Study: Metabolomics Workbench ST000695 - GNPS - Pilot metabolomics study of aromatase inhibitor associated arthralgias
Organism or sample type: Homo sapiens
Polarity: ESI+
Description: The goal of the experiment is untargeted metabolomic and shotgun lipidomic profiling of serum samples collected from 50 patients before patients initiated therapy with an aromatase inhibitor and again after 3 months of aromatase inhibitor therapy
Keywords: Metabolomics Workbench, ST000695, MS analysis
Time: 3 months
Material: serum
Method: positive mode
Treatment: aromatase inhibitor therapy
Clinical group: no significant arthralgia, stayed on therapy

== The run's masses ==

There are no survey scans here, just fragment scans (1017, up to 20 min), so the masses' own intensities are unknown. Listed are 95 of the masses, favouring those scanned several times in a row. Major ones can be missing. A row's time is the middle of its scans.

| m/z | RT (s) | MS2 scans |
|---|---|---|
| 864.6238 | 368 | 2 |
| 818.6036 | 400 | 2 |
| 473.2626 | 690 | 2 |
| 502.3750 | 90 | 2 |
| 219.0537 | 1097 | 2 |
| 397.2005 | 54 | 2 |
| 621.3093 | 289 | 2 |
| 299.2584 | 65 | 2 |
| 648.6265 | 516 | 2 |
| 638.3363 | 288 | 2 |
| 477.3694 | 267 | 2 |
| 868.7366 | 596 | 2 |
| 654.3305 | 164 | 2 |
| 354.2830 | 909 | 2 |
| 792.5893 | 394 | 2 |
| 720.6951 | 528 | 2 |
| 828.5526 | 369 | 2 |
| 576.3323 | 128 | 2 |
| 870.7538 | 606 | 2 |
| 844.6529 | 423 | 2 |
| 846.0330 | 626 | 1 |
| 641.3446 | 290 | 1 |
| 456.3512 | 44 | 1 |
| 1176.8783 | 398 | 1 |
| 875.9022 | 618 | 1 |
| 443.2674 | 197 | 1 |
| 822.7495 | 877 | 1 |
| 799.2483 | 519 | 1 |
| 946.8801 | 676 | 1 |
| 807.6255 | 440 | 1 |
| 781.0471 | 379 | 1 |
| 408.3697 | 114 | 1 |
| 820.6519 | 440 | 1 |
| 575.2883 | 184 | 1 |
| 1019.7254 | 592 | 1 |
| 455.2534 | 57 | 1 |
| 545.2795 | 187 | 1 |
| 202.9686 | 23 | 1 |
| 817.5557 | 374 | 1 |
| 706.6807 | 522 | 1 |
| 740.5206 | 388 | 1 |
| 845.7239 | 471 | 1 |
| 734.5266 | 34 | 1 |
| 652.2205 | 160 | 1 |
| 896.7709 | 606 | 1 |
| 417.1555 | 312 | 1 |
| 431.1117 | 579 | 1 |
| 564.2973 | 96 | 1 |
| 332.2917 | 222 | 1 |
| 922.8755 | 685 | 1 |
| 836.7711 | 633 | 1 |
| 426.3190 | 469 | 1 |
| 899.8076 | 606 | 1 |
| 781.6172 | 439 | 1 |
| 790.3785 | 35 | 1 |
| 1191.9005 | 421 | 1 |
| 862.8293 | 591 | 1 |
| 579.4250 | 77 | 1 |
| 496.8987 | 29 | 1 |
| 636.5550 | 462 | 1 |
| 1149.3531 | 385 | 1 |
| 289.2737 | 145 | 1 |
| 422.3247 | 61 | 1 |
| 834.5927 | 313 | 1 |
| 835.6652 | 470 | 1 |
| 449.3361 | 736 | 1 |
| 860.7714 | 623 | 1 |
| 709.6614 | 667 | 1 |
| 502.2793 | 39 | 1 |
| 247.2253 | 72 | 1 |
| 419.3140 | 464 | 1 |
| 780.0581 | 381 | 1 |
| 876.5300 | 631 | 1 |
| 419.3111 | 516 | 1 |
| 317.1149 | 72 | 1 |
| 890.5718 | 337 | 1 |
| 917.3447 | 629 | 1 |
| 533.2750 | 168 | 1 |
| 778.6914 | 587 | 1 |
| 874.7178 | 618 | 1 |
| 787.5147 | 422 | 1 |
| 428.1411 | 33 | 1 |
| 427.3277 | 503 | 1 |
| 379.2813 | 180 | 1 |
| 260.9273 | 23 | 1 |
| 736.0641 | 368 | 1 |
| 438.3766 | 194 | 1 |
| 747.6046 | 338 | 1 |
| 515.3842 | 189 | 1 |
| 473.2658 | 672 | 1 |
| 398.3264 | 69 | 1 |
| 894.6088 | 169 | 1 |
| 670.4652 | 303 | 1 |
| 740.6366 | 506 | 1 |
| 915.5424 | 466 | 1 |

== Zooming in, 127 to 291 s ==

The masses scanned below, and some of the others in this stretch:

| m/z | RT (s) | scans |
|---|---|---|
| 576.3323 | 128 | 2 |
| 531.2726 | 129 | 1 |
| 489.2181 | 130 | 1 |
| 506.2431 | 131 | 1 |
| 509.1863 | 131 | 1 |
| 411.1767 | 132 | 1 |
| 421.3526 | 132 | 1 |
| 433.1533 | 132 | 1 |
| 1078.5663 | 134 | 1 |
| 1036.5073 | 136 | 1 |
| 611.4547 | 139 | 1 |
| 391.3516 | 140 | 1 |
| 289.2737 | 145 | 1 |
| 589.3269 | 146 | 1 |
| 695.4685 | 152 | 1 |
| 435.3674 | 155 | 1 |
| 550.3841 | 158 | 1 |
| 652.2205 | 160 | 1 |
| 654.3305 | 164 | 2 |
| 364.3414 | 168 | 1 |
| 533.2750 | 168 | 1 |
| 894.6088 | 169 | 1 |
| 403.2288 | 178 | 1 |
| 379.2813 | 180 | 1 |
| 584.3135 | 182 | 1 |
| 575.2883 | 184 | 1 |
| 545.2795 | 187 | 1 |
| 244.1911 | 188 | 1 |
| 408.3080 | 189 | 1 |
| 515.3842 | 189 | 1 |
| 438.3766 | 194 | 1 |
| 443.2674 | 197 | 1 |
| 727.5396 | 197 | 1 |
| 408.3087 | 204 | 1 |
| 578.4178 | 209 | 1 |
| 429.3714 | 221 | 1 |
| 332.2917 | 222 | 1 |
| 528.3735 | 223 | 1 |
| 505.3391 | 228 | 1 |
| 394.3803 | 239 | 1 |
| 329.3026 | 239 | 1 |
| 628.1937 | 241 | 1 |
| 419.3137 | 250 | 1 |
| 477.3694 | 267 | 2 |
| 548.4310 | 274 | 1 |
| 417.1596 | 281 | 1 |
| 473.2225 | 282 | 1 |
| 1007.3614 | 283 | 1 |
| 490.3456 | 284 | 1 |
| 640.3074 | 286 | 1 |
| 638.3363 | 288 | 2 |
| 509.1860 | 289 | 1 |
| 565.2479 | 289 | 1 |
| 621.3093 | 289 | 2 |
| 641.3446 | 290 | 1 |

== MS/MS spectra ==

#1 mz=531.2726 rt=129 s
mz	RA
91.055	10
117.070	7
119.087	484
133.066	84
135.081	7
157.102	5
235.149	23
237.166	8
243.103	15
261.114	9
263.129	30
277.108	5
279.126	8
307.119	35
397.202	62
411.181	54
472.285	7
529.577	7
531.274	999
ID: Ion formula probably C33H39O6+. Another ion of the same compound would help confirm this. Confidence 0.82.

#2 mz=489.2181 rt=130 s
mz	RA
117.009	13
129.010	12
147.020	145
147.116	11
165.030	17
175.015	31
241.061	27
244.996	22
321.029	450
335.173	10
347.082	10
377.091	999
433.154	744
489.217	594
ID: Ion formula probably C23H39O7P2+. Another ion of the same compound would help confirm this. Confidence 0.71.

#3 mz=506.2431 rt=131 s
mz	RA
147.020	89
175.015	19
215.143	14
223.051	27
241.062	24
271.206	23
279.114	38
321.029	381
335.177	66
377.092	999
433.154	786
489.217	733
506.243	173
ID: C23H42NO7P2+; most likely C23H38O7P2 as [M+NH4]+. No structure assigned. Confidence 0.81.
Possible structures for C23H38O7P2 [M+NH4]+ (probability):
  CC(C)(C)c1cc(C(C)(C)C)c(OP2OCC3(CO2)COP(=O)(O)OC3)c(C(C)(C)C)c1 (in silico), p=0.18
  not listed, p=0.82

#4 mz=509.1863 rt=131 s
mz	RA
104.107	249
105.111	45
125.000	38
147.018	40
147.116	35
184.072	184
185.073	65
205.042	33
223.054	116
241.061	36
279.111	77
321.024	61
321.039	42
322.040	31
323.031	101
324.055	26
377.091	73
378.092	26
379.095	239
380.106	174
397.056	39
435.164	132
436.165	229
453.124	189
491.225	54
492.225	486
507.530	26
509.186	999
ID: Mass differences fit C4H8 to 453.124. Low-mass fragments fit 104.107 C5H14NO+.

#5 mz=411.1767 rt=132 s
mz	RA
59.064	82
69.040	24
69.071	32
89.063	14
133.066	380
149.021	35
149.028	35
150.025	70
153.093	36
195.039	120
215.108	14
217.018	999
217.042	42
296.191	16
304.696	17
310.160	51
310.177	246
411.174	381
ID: Tentative formulas, best first: C20H31N2O3S2+, score 0.10.

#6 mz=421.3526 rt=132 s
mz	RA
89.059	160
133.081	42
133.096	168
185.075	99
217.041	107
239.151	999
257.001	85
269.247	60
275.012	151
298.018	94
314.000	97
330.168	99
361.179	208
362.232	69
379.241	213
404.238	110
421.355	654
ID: Ion formula probably C23H49O6+. This scan alone may not settle the call.

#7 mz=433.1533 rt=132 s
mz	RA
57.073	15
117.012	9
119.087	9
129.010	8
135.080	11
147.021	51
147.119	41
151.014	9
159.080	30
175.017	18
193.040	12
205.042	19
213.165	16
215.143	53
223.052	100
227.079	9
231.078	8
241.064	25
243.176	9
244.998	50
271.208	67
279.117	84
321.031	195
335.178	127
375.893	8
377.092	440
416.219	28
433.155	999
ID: Ion formula probably C24H27NaO4P+. Another ion of the same compound would help confirm this. Confidence 0.52.

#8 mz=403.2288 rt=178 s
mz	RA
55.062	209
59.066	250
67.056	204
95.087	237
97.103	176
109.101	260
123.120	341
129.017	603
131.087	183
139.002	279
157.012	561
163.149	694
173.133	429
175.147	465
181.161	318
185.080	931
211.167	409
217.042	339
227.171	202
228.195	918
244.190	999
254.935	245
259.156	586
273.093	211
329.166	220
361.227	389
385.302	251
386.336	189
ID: Low-mass fragments fit 173.133 C13H17+, 163.149 C12H19+, 131.087 C10H11+, 109.101 C8H13+, 95.087 C7H11+.

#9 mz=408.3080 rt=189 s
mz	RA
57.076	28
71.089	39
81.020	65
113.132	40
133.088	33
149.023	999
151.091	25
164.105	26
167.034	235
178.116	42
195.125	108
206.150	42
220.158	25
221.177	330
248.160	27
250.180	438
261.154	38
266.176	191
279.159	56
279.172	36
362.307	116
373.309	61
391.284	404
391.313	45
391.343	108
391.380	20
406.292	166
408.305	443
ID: The ion is C24H42NO4+. Confidence 0.99. Likely class: Benzene and substituted derivatives.

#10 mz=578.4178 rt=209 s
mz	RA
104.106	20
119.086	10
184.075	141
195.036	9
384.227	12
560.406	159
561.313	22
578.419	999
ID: Fragments are those of a lysophosphatidylcholine. Mass fits LPC 22:1, C30H60NO7P, as [M+H]+.

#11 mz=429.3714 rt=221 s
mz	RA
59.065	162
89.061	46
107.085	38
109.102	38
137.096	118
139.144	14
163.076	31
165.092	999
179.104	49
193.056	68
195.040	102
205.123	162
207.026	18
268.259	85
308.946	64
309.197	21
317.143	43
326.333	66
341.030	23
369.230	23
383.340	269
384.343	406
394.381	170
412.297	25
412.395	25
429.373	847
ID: The ion is C29H49O2+. Confidence 0.94.

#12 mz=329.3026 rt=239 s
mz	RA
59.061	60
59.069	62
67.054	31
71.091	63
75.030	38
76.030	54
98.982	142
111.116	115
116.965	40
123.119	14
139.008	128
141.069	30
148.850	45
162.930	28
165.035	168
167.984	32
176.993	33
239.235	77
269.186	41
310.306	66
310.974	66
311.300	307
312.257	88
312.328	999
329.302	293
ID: Ion formula probably C20H41O3+. This spectrum alone may not be enough to confirm it.

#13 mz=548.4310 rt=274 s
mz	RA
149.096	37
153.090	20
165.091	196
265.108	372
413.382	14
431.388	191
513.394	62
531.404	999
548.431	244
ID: [M+NH4]+ of C33H54O5: vitamin e succinate, Cc1c(C)c2c(c(C)c1OC(=O)CCC(=O)O)CCC(C)(CCCC(C)CCCC(C)CCCC(C)C)O2, or an isomer much like it. Confidence 0.91. Likely class: Prenol lipids.

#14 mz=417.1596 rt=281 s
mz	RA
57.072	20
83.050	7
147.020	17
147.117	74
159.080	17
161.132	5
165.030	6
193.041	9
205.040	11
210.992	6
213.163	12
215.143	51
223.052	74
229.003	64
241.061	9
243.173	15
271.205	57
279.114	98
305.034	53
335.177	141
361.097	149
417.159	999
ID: Likely CC(C)(C)c1ccc(OP2OCC3(COP(O)OC3)CO2)c(C(C)(C)C)c1 (C19H30O6P2, [M+H]+). Confidence 0.79.
Possible structures for C19H30O6P2 [M+H]+ (probability):
  CC(C)(C)c1ccc(OP2OCC3(COP(O)OC3)CO2)c(C(C)(C)C)c1, p=0.79
  not listed, p=0.21

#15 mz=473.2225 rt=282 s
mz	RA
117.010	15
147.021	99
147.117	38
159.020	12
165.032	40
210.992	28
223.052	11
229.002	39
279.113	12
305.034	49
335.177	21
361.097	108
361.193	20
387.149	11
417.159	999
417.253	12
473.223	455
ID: Tentative formulas, best first: C23H39O6P2+, score 0.19. Mass differences fit C4H8 to 417.159.

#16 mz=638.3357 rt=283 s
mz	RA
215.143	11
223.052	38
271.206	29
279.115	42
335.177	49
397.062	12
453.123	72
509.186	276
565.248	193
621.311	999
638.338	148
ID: Ion formula probably C33H54NO7P2+. Confidence 0.59.
Possible structures for C33H50O7P2 [M+NH4]+ (probability):
  CC(C)(C)c1ccc(OP2OCC3(CO2)COP(=O)(Oc2ccc(C(C)(C)C)cc2C(C)(C)C)OC3)c(C(C)(C)C)c1, p=0.39
  not listed, p=0.61

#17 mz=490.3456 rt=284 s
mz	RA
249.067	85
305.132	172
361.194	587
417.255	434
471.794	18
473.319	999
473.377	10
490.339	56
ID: Ion formula probably C29H49NO3P+. Confidence 0.64.

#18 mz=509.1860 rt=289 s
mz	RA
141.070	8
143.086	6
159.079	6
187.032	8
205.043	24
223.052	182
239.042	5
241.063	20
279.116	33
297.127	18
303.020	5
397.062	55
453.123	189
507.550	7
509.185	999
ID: Likely metal adduct ion. Confidence 0.66.

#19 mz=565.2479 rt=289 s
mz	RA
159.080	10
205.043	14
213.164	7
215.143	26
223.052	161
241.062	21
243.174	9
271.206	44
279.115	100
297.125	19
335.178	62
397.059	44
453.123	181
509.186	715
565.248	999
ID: Ion formula probably C29H43O7P2+. Confidence 0.58.

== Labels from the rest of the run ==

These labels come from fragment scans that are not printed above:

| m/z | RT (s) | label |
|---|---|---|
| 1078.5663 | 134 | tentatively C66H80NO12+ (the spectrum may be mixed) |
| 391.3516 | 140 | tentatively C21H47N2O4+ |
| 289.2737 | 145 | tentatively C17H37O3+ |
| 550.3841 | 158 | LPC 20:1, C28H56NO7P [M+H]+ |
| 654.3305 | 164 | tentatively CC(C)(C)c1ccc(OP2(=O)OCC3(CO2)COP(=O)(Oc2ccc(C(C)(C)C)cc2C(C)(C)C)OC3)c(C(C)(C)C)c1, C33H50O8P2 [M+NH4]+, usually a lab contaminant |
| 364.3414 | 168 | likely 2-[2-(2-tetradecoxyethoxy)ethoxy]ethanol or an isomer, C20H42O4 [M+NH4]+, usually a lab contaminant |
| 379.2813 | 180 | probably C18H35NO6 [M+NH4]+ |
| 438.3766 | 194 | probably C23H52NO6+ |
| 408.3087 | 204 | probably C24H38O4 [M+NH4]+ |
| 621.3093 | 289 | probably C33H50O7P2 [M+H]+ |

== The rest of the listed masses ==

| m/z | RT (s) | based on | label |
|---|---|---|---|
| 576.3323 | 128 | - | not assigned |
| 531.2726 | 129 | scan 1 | tentatively C33H39O6+ |
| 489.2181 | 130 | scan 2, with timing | probably [M+H]+ of the molecule that gives 506.2431 (C23H38O7P2) |
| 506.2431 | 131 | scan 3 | probably C23H38O7P2 [M+NH4]+ |
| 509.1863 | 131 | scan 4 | not assigned |
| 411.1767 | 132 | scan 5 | not assigned |
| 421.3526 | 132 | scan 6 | tentatively C23H49O6+ |
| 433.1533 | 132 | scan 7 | tentatively C24H27NaO4P+ |
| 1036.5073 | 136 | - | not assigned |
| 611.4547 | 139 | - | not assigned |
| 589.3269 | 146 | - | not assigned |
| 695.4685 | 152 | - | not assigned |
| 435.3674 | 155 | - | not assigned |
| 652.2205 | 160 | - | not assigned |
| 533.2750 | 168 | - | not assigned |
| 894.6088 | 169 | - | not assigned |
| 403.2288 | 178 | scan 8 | not assigned |
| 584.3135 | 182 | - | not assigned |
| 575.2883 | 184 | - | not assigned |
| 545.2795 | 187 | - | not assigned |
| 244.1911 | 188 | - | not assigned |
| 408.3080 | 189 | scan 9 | C24H42NO4+ |
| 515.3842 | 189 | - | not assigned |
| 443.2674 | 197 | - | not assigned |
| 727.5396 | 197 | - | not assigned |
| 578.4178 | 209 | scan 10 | LPC 22:1, C30H60NO7P [M+H]+ |
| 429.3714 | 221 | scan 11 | C29H49O2+ |
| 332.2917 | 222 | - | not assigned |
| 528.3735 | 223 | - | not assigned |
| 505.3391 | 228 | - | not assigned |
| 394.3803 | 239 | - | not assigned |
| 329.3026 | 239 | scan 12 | tentatively C20H41O3+ |
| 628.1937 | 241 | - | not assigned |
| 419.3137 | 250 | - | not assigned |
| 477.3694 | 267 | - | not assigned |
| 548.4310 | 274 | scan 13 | vitamin e succinate or an isomer, C33H54O5 [M+NH4]+ |
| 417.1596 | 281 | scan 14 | likely CC(C)(C)c1ccc(OP2OCC3(COP(O)OC3)CO2)c(C(C)(C)C)c1, C19H30O6P2 [M+H]+, usually a lab contaminant |
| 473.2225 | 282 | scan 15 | not assigned |
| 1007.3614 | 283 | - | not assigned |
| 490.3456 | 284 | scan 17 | tentatively C29H49NO3P+ |
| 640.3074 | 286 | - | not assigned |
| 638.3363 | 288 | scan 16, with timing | probably [M+NH4]+ of the molecule that gives 621.3093 (C33H50O7P2) |
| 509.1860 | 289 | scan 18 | probably a metal adduct ion |
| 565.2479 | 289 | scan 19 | tentatively C29H43O7P2+ |
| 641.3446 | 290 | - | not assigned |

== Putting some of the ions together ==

- At 131 s, 2 masses probably come from one molecule, C23H38O7P2: 506.2431 [M+NH4]+ and 489.2181 [M+H]+.
- At 289 s, 2 masses probably come from one molecule, C33H50O7P2: 621.3093 [M+H]+ and 638.3363 [M+NH4]+.